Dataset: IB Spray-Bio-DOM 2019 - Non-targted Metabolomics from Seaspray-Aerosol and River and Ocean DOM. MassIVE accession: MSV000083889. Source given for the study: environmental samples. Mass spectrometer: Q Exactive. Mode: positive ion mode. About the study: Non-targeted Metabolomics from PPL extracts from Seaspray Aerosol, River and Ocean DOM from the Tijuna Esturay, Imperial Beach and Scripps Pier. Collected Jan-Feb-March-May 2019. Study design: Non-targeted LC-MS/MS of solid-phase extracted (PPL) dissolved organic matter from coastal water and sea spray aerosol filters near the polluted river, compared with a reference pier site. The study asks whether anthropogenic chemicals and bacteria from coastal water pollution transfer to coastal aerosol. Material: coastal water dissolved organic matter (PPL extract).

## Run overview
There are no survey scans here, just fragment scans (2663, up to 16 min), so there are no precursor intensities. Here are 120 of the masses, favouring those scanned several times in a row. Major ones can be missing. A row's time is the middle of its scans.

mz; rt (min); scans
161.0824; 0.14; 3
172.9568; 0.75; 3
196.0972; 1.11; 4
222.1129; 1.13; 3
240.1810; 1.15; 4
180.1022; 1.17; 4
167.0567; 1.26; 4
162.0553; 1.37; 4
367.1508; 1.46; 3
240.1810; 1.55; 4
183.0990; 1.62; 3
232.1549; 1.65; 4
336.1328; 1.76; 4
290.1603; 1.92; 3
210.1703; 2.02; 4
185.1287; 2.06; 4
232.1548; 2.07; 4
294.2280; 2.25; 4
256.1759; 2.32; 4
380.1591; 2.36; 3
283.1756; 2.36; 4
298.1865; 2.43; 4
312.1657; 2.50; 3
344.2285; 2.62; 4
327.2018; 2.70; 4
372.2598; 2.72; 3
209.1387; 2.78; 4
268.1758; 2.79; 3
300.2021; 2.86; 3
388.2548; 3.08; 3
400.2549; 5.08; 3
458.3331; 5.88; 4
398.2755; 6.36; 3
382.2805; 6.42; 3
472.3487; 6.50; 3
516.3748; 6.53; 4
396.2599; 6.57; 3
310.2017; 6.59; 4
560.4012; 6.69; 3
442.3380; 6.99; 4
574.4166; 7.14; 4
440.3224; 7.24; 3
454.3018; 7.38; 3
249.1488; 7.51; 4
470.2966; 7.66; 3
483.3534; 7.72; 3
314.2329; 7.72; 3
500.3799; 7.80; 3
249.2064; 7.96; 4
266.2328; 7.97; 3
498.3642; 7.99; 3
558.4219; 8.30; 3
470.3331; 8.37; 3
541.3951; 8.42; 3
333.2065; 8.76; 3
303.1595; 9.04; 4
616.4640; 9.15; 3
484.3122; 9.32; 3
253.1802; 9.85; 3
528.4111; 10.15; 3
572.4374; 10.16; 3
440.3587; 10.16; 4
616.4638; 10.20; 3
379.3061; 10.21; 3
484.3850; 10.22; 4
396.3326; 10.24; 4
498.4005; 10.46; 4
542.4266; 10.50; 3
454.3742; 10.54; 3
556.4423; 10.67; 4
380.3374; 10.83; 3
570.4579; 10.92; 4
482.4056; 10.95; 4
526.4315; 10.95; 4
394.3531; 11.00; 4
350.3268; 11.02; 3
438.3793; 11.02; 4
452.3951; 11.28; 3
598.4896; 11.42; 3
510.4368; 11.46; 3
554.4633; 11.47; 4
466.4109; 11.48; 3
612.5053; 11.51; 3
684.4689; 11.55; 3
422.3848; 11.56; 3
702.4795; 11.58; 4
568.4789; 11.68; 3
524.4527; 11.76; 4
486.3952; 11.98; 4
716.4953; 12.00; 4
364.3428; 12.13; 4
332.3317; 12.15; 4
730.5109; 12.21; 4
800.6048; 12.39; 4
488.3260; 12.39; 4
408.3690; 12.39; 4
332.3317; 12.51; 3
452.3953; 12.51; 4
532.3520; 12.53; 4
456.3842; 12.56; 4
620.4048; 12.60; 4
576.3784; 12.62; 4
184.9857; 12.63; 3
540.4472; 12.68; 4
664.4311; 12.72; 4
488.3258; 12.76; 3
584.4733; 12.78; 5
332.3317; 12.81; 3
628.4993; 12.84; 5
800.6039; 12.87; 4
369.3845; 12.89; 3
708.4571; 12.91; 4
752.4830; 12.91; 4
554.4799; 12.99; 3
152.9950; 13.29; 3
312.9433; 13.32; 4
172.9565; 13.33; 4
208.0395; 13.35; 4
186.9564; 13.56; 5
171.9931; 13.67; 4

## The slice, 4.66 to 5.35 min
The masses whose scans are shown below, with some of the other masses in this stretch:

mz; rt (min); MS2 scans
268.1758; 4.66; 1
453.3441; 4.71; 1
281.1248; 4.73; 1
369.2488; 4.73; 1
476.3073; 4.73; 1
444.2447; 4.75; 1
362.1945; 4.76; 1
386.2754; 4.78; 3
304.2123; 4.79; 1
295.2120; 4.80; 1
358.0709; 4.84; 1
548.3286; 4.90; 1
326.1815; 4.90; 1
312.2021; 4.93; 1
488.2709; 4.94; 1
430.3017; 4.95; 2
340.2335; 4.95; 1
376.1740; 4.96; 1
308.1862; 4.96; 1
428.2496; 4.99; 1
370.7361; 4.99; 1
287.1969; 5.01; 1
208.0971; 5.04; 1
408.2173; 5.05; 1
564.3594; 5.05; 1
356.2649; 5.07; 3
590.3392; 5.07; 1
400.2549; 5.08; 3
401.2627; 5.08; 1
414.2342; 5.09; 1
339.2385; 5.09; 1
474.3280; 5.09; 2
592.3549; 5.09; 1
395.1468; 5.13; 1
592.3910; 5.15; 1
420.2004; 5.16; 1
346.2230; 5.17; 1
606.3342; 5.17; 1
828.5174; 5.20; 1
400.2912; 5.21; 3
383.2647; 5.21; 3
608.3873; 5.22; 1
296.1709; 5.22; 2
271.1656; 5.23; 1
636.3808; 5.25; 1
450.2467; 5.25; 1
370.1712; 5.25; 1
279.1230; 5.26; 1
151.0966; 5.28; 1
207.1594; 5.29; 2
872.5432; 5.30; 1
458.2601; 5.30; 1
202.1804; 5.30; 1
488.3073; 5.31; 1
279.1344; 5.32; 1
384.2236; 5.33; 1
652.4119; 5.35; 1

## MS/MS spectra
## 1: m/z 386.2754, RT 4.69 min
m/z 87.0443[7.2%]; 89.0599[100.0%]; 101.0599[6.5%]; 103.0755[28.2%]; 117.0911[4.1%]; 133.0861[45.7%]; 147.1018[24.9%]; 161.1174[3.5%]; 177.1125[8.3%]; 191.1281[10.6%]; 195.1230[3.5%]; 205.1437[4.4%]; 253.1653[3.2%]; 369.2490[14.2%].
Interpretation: Ion C17H40NO8+, likely [M+NH4]+ of C17H36O8; structure open. (p = 0.96). Likely class: Organooxygen compounds.
Peaks: m/z 369.2490 C17H37O8+ loss of NH3; m/z 205.1437 C10H21O4+; m/z 191.1281 C9H19O4+; m/z 177.1125 C8H17O4+; m/z 147.1018 C7H15O3+; m/z 117.0911 C6H13O2+; m/z 103.0755 C5H11O2+; m/z 101.0599 C5H9O2+; m/z 89.0599 C4H9O2+; m/z 87.0443 C4H7O2+

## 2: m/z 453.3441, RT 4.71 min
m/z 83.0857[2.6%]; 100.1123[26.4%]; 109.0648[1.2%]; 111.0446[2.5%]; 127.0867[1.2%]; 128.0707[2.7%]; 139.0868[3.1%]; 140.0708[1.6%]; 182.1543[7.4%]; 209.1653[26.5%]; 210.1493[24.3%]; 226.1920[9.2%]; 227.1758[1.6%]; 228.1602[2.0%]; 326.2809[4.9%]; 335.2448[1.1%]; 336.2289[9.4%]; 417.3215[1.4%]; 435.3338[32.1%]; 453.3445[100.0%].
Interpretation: Composition C24H45N4O4+; not identified further. (p = 1.00). Likely class: Lactams.
Peaks: m/z 453.3445 C24H45N4O4+ (precursor); m/z 435.3338 C24H43N4O3+ loss of H2O; m/z 336.2289 C18H30N3O3+; m/z 326.2809 C18H36N3O2+; m/z 228.1602 C12H22NO3+; m/z 227.1758 C12H23N2O2+; m/z 226.1920 C12H24N3O+; m/z 210.1493 C12H20NO2+; m/z 209.1653 C12H21N2O+; m/z 182.1543 C11H20NO+; m/z 140.0708 C7H10NO2+; m/z 139.0868 C7H11N2O+; m/z 128.0707 C6H10NO2+; m/z 111.0446 C6H7O2+; m/z 100.1123 C6H14N+; m/z 83.0857 C6H11+

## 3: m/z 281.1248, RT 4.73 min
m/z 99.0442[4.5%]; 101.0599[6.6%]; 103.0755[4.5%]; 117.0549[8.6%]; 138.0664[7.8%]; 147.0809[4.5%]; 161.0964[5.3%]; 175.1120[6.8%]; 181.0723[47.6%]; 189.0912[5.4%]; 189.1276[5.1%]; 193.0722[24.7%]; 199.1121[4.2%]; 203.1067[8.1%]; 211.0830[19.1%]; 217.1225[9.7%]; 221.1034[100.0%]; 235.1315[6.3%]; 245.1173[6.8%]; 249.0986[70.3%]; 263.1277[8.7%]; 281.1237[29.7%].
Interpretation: Ion C12H17N4O4+, likely [M+H]+ of C12H16N4O4; structure open. (p = 0.96). Likely class: Imidazopyrimidines.
Peaks: m/z 281.1237 C12H17N4O4+ (precursor); m/z 249.0986 C11H13N4O3+ loss of CH4O; m/z 221.1034 C10H13N4O2+ loss of C2H4O2; m/z 211.0830 C8H11N4O3+ loss of C4H6O; m/z 193.0722 C8H9N4O2+ loss of C4H8O2; m/z 181.0723 C7H9N4O2+; m/z 147.0809 C10H11O+; m/z 138.0664 C6H8N3O+; m/z 117.0549 C5H9O3+; m/z 103.0755 C5H11O2+; m/z 101.0599 C5H9O2+; m/z 99.0442 C5H7O2+
Chance of each structure for C12H16N4O4 [M+H]+: methyl 4-(3,7-dimethyl-2,6-dioxopurin-1-yl)butanoate, COC(=O)CCCn1c(=O)c2c(ncn2C)n(C)c1=O (in silico): 22%; other: 78%

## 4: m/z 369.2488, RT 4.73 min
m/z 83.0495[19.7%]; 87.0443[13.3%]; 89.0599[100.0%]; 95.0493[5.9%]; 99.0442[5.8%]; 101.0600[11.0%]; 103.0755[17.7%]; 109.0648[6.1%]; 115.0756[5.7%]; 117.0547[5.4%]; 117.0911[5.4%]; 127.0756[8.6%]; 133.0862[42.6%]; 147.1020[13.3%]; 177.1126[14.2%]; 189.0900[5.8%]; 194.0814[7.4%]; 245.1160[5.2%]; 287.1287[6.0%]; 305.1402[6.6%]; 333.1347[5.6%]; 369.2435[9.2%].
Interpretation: Comes out with scan 1, and together they fit one molecule, C17H36O8, as [M+NH4]+ there and [M+H]+ here. That would make the ion C17H37O8+.
Peaks: m/z 177.1126 C8H17O4+; m/z 147.1020 C7H15O3+; m/z 127.0756 C7H11O2+; m/z 117.0911 C6H13O2+; m/z 117.0547 C5H9O3+; m/z 115.0756 C6H11O2+; m/z 109.0648 C7H9O+; m/z 103.0755 C5H11O2+; m/z 101.0600 C5H9O2+; m/z 99.0442 C5H7O2+; m/z 95.0493 C6H7O+; m/z 89.0599 C4H9O2+; m/z 87.0443 C4H7O2+; m/z 83.0495 C5H7O+

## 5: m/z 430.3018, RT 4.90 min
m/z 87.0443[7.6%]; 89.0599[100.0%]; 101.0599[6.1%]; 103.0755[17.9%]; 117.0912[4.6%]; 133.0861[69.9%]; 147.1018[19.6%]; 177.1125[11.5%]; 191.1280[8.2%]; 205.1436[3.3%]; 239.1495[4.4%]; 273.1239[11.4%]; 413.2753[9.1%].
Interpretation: Ion C19H44NO9+, likely [M+NH4]+ of C19H40O9; structure open. (p = 0.98). Likely class: Organooxygen compounds.
Peaks: m/z 413.2753 C19H41O9+ loss of NH3; m/z 239.1495 C10H23O6+; m/z 191.1280 C9H19O4+; m/z 177.1125 C8H17O4+; m/z 147.1018 C7H15O3+; m/z 117.0912 C6H13O2+; m/z 103.0755 C5H11O2+; m/z 101.0599 C5H9O2+; m/z 89.0599 C4H9O2+; m/z 87.0443 C4H7O2+

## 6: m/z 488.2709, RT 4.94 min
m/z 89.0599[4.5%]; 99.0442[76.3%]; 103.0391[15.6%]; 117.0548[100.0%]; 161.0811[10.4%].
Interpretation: Tentatively O=C(O)CCOCCOCCOCCOCCOCCOCCOCCOCCC(=O)O (C20H38O12, [M+NH4]+). (p = 0.64). Likely class: Carboxylic acids and derivatives.
Peaks: m/z 161.0811 C7H13O4+; m/z 117.0548 C5H9O3+; m/z 103.0391 C4H7O3+; m/z 99.0442 C5H7O2+; m/z 89.0599 C4H9O2+
Chance of each structure for C20H38O12 [M+NH4]+: O=C(O)CCOCCOCCOCCOCCOCCOCCOCCOCCC(=O)O: 64%; COC(=O)COCCOCCOCCOCCOCCOCCOCCOCC(=O)OC: 7%; other: 29%

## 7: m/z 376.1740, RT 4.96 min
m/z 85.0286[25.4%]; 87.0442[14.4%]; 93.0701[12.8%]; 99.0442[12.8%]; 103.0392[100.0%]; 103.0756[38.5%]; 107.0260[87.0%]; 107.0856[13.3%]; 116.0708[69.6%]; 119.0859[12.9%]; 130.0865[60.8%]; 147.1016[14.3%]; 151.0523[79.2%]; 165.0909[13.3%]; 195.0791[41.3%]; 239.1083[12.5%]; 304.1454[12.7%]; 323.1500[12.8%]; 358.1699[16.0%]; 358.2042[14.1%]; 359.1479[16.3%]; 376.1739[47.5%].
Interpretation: Best ion formula, uncertain: C18H27NNaO6+. This ion alone may not settle the call. (p = 0.75).
Peaks: m/z 376.1739 C18H27NNaO6+ (precursor); m/z 359.1479 C18H24NaO6+ loss of NH3; m/z 323.1500 C17H23O6+ loss of CH4NNa; m/z 195.0791 C12H12NaO+; m/z 165.0909 C10H13O2+; m/z 147.1016 C7H15O3+; m/z 130.0865 C6H12NO2+; m/z 119.0859 C9H11+; m/z 116.0708 C5H10NO2+; m/z 107.0856 C8H11+; m/z 103.0756 C5H11O2+; m/z 103.0392 C4H7O3+; m/z 99.0442 C5H7O2+; m/z 93.0701 C7H9+; m/z 87.0442 C4H7O2+; m/z 85.0286 C4H5O2+

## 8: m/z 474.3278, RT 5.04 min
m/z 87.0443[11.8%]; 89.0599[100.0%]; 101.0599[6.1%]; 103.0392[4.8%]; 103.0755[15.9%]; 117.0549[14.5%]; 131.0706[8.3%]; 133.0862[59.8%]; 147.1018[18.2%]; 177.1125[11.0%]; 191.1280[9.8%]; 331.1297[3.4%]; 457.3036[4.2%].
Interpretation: Ion C21H48NO10+, likely [M+NH4]+ of C21H44O10; structure open. (p = 0.96). Likely class: Organooxygen compounds.
Peaks: m/z 191.1280 C9H19O4+; m/z 177.1125 C8H17O4+; m/z 147.1018 C7H15O3+; m/z 131.0706 C6H11O3+; m/z 117.0549 C5H9O3+; m/z 103.0755 C5H11O2+; m/z 103.0392 C4H7O3+; m/z 101.0599 C5H9O2+; m/z 89.0599 C4H9O2+; m/z 87.0443 C4H7O2+
Chance of each structure for C21H44O10 [M+NH4]+: CCOCCOCCOCCOCCOCCOCCOCCOCCOCCOC: 12%; other: 88%

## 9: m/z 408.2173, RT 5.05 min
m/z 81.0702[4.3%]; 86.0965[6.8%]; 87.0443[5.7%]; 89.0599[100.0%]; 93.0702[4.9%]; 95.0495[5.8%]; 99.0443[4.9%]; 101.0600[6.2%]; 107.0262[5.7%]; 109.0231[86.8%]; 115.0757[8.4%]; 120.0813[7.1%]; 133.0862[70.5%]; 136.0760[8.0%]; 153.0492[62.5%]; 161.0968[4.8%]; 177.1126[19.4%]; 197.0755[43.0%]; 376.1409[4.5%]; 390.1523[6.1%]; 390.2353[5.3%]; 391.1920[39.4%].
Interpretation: Precursor loses NH3 to 391.1920. Fragments with one fitting formula: 136.0760 C8H10NO+, 120.0813 C8H10N+, 115.0757 C6H11O2+, 101.0600 C5H9O2+, 95.0495 C6H7O+, 89.0599 C4H9O2+, 87.0443 C4H7O2+, 86.0965 C5H12N+.

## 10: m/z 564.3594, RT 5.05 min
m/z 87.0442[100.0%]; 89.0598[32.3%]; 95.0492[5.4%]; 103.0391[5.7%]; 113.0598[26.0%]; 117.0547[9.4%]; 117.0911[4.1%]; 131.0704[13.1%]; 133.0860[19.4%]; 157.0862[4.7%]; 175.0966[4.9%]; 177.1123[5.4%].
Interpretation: [M+NH4]+ of C24H50O13, probably dodecaethylene glycol, OCCOCCOCCOCCOCCOCCOCCOCCOCCOCCOCCOCCO. (p = 0.86). Likely class: Organooxygen compounds.
Peaks: m/z 177.1123 C8H17O4+; m/z 175.0966 C8H15O4+; m/z 157.0862 C8H13O3+; m/z 131.0704 C6H11O3+; m/z 117.0911 C6H13O2+; m/z 117.0547 C5H9O3+; m/z 113.0598 C6H9O2+; m/z 103.0391 C4H7O3+; m/z 95.0492 C6H7O+; m/z 89.0598 C4H9O2+; m/z 87.0442 C4H7O2+
Chance of each structure for C24H50O13 [M+NH4]+: dodecaethylene glycol, OCCOCCOCCOCCOCCOCCOCCOCCOCCOCCOCCOCCO: 86%; other: 14%

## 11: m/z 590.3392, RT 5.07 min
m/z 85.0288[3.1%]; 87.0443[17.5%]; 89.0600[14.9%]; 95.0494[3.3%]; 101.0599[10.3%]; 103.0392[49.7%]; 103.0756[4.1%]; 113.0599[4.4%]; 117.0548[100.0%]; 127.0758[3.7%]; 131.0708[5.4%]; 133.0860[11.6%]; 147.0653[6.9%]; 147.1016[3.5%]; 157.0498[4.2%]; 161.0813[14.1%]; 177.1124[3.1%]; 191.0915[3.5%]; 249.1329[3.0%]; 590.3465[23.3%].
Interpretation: Ion C25H52NO14+, likely [M+NH4]+ of C25H48O14; structure open. (p = 0.96). Likely class: Carboxylic acids and derivatives.
Peaks: m/z 161.0813 C7H13O4+; m/z 157.0498 C7H9O4+; m/z 147.0653 C6H11O4+; m/z 131.0708 C6H11O3+; m/z 117.0548 C5H9O3+; m/z 113.0599 C6H9O2+; m/z 103.0756 C5H11O2+; m/z 103.0392 C4H7O3+; m/z 101.0599 C5H9O2+; m/z 89.0600 C4H9O2+; m/z 87.0443 C4H7O2+
Chance of each structure for C25H48O14 [M+NH4]+: COC(=O)CCOCCOCCOCCOCCOCCOCCOCCOCCOCCOCC(=O)OC: 26%; CCOC(=O)COCCOCCOCCOCCOCCOCCOCCOCCOCCOCC(=O)OC (in silico): 9%; COC(=O)COCCOCCOCCOCCOCCOCCOCCOCCOCCOCCOC(C)=O: 8%; COC(=O)CCOCCOCCOCCOCCOCCOCCOCCOCCOCCOCCC(=O)O: 5%; other: 52%

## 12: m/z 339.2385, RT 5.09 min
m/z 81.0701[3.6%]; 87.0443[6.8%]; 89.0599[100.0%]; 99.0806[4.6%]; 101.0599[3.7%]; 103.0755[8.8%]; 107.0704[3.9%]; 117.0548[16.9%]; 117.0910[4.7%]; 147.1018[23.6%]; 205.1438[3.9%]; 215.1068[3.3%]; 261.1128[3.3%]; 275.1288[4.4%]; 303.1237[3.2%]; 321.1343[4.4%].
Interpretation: Ion C16H35O7+, likely [M+H]+ of C16H34O7; structure open. (p = 0.97). Likely class: Organooxygen compounds.
Peaks: m/z 147.1018 C7H15O3+; m/z 117.0910 C6H13O2+; m/z 117.0548 C5H9O3+; m/z 103.0755 C5H11O2+; m/z 99.0806 C6H11O+; m/z 89.0599 C4H9O2+; m/z 87.0443 C4H7O2+

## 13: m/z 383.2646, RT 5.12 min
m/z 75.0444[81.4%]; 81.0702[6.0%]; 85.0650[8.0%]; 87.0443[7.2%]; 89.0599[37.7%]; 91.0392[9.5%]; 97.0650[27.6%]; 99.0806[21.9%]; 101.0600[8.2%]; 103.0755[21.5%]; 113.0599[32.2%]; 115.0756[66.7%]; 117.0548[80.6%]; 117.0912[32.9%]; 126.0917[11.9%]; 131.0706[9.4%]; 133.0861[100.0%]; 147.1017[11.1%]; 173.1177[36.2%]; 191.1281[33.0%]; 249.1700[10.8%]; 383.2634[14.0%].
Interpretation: Ion C18H39O8+, likely [M+H]+ of C18H38O8; structure open. (p = 0.91). Likely class: Organooxygen compounds.
Peaks: m/z 383.2634 C18H39O8+ (precursor); m/z 249.1700 C12H25O5+; m/z 191.1281 C9H19O4+; m/z 173.1177 C9H17O3+; m/z 147.1017 C7H15O3+; m/z 131.0706 C6H11O3+; m/z 117.0912 C6H13O2+; m/z 117.0548 C5H9O3+; m/z 115.0756 C6H11O2+; m/z 113.0599 C6H9O2+; m/z 103.0755 C5H11O2+; m/z 101.0600 C5H9O2+; m/z 99.0806 C6H11O+; m/z 97.0650 C6H9O+; m/z 91.0392 C3H7O3+; m/z 89.0599 C4H9O2+; m/z 87.0443 C4H7O2+; m/z 85.0650 C5H9O+; m/z 81.0702 C6H9+; m/z 75.0444 C3H7O2+

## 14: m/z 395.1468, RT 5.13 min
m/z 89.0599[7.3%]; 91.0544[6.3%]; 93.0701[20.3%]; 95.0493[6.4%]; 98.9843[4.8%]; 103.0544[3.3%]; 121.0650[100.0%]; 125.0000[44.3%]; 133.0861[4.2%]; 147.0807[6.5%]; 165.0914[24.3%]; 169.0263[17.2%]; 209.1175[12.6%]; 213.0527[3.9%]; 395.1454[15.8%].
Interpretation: Tentative formulas, best first: C16H28O9P+, score 0.50; C21H24NaO6+, score 0.18. Top candidate: [M+H]+ of C16H27O9P. If C16H28O9P+: fragments: 209.1175 C12H17O3+, 169.0263 C4H10O5P+, 165.0914 C10H13O2+, 147.0807 C10H11O+, 125.0000 C2H6O4P+, 121.0650 C8H9O+, 98.9843 H4O4P+, 95.0493 C6H7O+, 93.0701 C7H9+, 91.0544 C7H7+, 89.0599 C4H9O2+.

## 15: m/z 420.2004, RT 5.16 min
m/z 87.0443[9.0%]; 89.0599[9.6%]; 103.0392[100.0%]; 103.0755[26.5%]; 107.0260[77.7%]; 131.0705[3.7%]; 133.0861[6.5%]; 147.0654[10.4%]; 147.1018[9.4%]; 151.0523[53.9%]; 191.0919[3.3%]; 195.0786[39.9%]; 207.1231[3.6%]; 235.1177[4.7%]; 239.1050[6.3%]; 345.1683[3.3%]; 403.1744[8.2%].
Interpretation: Fragments with one fitting formula: 147.1018 C7H15O3+, 147.0654 C6H11O4+, 103.0755 C5H11O2+, 103.0392 C4H7O3+, 89.0599 C4H9O2+, 87.0443 C4H7O2+.

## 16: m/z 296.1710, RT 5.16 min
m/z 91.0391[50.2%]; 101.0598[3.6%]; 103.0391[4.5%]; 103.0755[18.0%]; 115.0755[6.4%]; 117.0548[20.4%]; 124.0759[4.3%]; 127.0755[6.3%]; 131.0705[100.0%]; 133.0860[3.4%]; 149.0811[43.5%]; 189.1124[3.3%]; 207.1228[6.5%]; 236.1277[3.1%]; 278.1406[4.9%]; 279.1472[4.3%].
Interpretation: Tentatively CC(COC(=O)C(C)O)OCC(C)OC(=O)C(C)O or a related isomer (C12H22O7, [M+NH4]+). (p = 0.50). Likely class: Carboxylic acids and derivatives.
Peaks: m/z 207.1228 C9H19O5+ loss of C3H7NO2; m/z 149.0811 C6H13O4+; m/z 131.0705 C6H11O3+; m/z 127.0755 C7H11O2+; m/z 117.0548 C5H9O3+; m/z 115.0755 C6H11O2+; m/z 103.0755 C5H11O2+; m/z 103.0391 C4H7O3+; m/z 91.0391 C3H7O3+
Chance of each structure for C12H22O7 [M+NH4]+: CC(COC(=O)C(C)O)OCC(C)OC(=O)C(C)O: 26%; other: 74%

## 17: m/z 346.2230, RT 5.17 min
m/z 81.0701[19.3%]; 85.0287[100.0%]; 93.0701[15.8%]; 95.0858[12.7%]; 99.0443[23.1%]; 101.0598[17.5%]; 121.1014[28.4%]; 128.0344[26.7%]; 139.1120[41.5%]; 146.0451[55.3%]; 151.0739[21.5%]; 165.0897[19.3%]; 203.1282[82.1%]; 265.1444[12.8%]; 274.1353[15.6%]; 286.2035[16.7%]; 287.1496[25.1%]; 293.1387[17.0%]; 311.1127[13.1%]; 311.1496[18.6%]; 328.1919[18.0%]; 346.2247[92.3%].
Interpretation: acylcarnitine; CAR 10:1;O2; C17H31NO6; [M+H]+.
Peaks: m/z 346.2247 C17H32NO6+ (precursor); m/z 287.1496 C14H23O6+ loss of C3H9N; m/z 265.1444 C15H21O4+; m/z 203.1282 C10H19O4+; m/z 146.0451 C5H8NO4+; m/z 139.1120 C9H15O+; m/z 128.0344 C5H6NO3+; m/z 121.1014 C9H13+; m/z 101.0598 C5H9O2+; m/z 99.0443 C5H7O2+; m/z 95.0858 C7H11+; m/z 93.0701 C7H9+; m/z 85.0287 C4H5O2+; m/z 81.0701 C6H9+

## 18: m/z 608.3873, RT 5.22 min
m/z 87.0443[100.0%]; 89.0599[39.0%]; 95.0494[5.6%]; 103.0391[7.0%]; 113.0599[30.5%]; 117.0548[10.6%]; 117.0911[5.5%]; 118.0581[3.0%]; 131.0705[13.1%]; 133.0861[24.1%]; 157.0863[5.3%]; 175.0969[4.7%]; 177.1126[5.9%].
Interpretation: [M+NH4]+ of C26H54O14, probably HO-PEG13-OH, OCCOCCOCCOCCOCCOCCOCCOCCOCCOCCOCCOCCOCCO. (p = 0.79). Likely class: Organooxygen compounds.
Peaks: m/z 177.1126 C8H17O4+; m/z 175.0969 C8H15O4+; m/z 157.0863 C8H13O3+; m/z 131.0705 C6H11O3+; m/z 117.0911 C6H13O2+; m/z 117.0548 C5H9O3+; m/z 113.0599 C6H9O2+; m/z 103.0391 C4H7O3+; m/z 95.0494 C6H7O+; m/z 89.0599 C4H9O2+; m/z 87.0443 C4H7O2+
Chance of each structure for C26H54O14 [M+NH4]+: HO-PEG13-OH, OCCOCCOCCOCCOCCOCCOCCOCCOCCOCCOCCOCCOCCO: 79%; other: 21%

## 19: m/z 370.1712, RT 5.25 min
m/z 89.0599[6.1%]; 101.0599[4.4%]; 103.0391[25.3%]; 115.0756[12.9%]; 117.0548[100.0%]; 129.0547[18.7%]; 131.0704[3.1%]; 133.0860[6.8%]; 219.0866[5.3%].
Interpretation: Ion C14H28NO10+, likely [M+NH4]+ of C14H24O10; structure open. (p = 0.96). Likely class: Carboxylic acids and derivatives.
Peaks: m/z 219.0866 C9H15O6+; m/z 129.0547 C6H9O3+; m/z 117.0548 C5H9O3+; m/z 115.0756 C6H11O2+; m/z 103.0391 C4H7O3+; m/z 101.0599 C5H9O2+; m/z 89.0599 C4H9O2+

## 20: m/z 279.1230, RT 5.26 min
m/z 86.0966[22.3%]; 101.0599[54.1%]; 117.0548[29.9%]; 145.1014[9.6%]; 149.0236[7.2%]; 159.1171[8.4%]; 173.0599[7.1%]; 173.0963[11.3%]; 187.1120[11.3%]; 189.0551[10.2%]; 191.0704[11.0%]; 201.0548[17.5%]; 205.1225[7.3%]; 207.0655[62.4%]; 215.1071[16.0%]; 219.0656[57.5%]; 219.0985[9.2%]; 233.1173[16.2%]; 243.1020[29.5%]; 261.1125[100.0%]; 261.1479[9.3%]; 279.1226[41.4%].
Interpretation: Formula C15H18O5 ([M+H]+), rings plus double bonds: 7. No structure assigned.
Peaks: m/z 279.1226 C15H19O5+ (precursor); m/z 261.1125 C15H17O4+ loss of H2O; m/z 243.1020 C15H15O3+ loss of 2 H2O; m/z 233.1173 C14H17O3+ loss of CH2O2; m/z 219.0656 C12H11O4+ loss of C3H8O; m/z 215.1071 C14H15O2+ loss of CH2O2 + H2O; m/z 207.0655 C11H11O4+ loss of C4H8O; m/z 205.1225 C13H17O2+ loss of C2H2O3; m/z 201.0548 C12H9O3+; m/z 191.0704 C11H11O3+ loss of C4H8O2; m/z 189.0551 C11H9O3+ loss of C4H10O2; m/z 187.1120 C13H15O+ loss of C2H4O4; m/z 173.0963 C12H13O+; m/z 173.0599 C11H9O2+; m/z 159.1171 C12H15+; m/z 149.0236 C8H5O3+; m/z 145.1014 C11H13+; m/z 117.0548 C5H9O3+; m/z 101.0599 C5H9O2+

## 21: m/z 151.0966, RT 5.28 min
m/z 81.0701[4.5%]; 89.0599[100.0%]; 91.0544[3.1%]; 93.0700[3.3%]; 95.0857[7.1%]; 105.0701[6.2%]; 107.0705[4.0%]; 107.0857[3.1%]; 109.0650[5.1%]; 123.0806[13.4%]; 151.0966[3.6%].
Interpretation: Composition C6H15O4+; not identified further. (p = 1.00). Likely class: Organooxygen compounds. May be an in-source fragment.
Peaks: m/z 151.0966 C6H15O4+ (precursor); m/z 89.0599 C4H9O2+ loss of C2H6O2

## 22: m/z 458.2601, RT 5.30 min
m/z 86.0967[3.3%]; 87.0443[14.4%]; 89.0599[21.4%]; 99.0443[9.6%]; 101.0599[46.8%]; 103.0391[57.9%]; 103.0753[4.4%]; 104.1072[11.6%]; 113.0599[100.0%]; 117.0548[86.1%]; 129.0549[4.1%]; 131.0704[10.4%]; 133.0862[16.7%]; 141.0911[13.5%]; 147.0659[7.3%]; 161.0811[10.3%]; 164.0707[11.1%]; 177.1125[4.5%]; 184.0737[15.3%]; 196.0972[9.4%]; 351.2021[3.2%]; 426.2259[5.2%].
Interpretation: Ion C19H40NO11+, likely [M+NH4]+ of C19H36O11; structure open. (p = 0.93).
Peaks: m/z 196.0972 C10H14NO3+; m/z 177.1125 C8H17O4+; m/z 164.0707 C9H10NO2+; m/z 161.0811 C7H13O4+; m/z 147.0659 C6H11O4+; m/z 141.0911 C8H13O2+; m/z 131.0704 C6H11O3+; m/z 129.0549 C6H9O3+; m/z 117.0548 C5H9O3+; m/z 113.0599 C6H9O2+; m/z 103.0753 C5H11O2+; m/z 103.0391 C4H7O3+; m/z 101.0599 C5H9O2+; m/z 99.0443 C5H7O2+; m/z 89.0599 C4H9O2+; m/z 87.0443 C4H7O2+

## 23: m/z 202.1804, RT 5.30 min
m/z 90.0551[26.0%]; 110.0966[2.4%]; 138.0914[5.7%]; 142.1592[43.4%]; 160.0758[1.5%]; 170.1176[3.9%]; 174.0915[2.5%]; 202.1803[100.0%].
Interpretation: Ion C11H24NO2+, likely [M+H]+ of C11H23NO2; structure open. (p = 0.98). Likely class: Carboxylic acids and derivatives.
Peaks: m/z 202.1803 C11H24NO2+ (precursor); m/z 142.1592 C9H20N+ loss of C2H4O2; m/z 110.0966 C7H12N+; m/z 90.0551 C3H8NO2+
Chance of each structure for C11H23NO2 [M+H]+: CCCCCC(CC)NC(C)C(=O)O: 6%; 3-(octylamino)propanoic acid, CCCCCCCCNCCC(=O)O: 4%; other: 90%

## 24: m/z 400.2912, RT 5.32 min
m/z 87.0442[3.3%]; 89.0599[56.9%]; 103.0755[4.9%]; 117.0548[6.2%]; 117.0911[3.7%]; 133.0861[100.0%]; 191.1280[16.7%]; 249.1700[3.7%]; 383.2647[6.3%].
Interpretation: Appears at about the same time as scan 13, and the two masses fit one molecule, C18H38O8, as [M+H]+ there and [M+NH4]+ here. So this ion is probably C18H42NO8+.
Peaks: m/z 383.2647 C18H39O8+ loss of NH3; m/z 191.1280 C9H19O4+; m/z 117.0548 C5H9O3+; m/z 103.0755 C5H11O2+; m/z 89.0599 C4H9O2+
Chance of each structure for C18H38O8 [M+NH4]+: CC(O)COC(C)COC(C)COC(C)COCCOCCOCCO (in silico): 7%; CC(CO)OCC(C)OCC(C)OCC(C)OCCOCCOCCO (in silico): 6%; other: 87%

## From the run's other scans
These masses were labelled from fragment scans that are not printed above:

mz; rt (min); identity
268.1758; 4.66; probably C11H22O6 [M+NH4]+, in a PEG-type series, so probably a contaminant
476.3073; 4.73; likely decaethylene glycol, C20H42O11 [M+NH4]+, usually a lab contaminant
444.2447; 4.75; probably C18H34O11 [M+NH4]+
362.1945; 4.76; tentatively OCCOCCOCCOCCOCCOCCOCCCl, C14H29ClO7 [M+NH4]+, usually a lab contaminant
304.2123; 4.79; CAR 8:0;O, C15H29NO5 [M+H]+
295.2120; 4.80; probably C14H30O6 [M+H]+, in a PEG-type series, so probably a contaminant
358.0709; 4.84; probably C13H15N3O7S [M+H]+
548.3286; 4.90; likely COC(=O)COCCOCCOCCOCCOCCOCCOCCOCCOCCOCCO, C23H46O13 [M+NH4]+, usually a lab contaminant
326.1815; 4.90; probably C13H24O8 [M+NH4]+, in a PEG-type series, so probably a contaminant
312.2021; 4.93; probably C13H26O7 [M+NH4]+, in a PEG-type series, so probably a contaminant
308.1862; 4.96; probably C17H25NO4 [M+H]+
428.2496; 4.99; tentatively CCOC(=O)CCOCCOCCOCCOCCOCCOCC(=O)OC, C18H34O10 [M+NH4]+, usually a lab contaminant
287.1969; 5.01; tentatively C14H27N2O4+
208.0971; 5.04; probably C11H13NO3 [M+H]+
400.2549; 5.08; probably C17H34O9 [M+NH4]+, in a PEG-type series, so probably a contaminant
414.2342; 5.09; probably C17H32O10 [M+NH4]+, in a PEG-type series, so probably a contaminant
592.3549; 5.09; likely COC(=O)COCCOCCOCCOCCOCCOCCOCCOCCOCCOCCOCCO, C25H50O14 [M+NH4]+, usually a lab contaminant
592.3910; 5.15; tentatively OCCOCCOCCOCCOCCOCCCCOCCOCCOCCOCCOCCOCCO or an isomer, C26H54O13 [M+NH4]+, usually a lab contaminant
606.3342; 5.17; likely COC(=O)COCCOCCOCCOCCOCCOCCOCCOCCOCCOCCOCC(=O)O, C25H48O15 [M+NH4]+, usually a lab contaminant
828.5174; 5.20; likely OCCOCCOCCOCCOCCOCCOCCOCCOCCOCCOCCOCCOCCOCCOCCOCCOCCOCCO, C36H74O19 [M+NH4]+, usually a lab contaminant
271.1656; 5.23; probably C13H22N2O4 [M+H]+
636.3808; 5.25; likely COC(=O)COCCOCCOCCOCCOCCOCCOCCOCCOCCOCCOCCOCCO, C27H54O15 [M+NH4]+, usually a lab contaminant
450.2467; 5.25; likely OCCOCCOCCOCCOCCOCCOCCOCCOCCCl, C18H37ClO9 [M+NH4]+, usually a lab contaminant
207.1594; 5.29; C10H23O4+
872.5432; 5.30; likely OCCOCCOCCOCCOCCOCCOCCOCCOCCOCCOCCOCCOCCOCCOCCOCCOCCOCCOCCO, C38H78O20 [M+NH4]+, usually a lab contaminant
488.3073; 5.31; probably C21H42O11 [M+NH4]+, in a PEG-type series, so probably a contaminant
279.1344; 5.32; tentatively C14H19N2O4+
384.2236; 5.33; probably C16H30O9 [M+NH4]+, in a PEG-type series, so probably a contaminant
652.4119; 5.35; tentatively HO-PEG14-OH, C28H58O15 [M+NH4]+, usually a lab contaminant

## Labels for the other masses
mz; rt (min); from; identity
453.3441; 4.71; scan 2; C24H45N4O4+
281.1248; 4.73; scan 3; probably C12H16N4O4 [M+H]+
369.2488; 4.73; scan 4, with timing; probably [M+H]+ of the molecule that gives 386.2754 (C17H36O8), in a PEG-type series, so probably a contaminant
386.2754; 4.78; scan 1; probably C17H36O8 [M+NH4]+, in a PEG-type series, so probably a contaminant
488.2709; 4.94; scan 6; tentatively O=C(O)CCOCCOCCOCCOCCOCCOCCOCCOCCC(=O)O, C20H38O12 [M+NH4]+, usually a lab contaminant
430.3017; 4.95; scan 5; probably C19H40O9 [M+NH4]+, in a PEG-type series, so probably a contaminant
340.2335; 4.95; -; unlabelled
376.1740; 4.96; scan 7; tentatively C18H27NNaO6+
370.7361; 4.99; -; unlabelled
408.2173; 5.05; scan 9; unlabelled
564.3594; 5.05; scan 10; likely dodecaethylene glycol, C24H50O13 [M+NH4]+, usually a lab contaminant
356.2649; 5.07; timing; probably [M+NH4]+ of the molecule that gives 339.2385 (C16H34O7), in a PEG-type series, so probably a contaminant
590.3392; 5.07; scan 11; probably C25H48O14 [M+NH4]+, in a PEG-type series, so probably a contaminant
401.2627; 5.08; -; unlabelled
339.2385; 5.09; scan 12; probably C16H34O7 [M+H]+, in a PEG-type series, so probably a contaminant
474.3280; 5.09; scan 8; probably C21H44O10 [M+NH4]+, in a PEG-type series, so probably a contaminant
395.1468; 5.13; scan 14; unlabelled
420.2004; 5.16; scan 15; unlabelled
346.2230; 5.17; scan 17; CAR 10:1;O2, C17H31NO6 [M+H]+
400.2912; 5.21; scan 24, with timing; probably [M+NH4]+ of the molecule that gives 383.2647 (C18H38O8), in a PEG-type series, so probably a contaminant
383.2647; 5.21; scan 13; probably C18H38O8 [M+H]+, in a PEG-type series, so probably a contaminant
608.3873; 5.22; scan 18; likely HO-PEG13-OH, C26H54O14 [M+NH4]+, usually a lab contaminant
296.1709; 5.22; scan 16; tentatively CC(COC(=O)C(C)O)OCC(C)OC(=O)C(C)O or an isomer, C12H22O7 [M+NH4]+, though it lies in a PEG-type series
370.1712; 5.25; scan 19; probably C14H24O10 [M+NH4]+
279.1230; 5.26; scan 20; probably C15H18O5 [M+H]+
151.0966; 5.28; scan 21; C6H15O4+
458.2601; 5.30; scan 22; probably C19H36O11 [M+NH4]+, in a PEG-type series, so probably a contaminant
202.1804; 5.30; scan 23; probably C11H23NO2 [M+H]+

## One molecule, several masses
- At 4.78 min, 2 masses probably come from one molecule, C17H36O8, in a PEG-type series, so probably a contaminant: 386.2754 [M+NH4]+ and 369.2488 [M+H]+.
- At 5.09 min, 2 masses probably come from one molecule, C16H34O7, in a PEG-type series, so probably a contaminant: 339.2385 [M+H]+ and 356.2649 [M+NH4]+.
- At 5.21 min, 2 masses probably come from one molecule, C18H38O8, in a PEG-type series, so probably a contaminant: 383.2647 [M+H]+ and 400.2912 [M+NH4]+.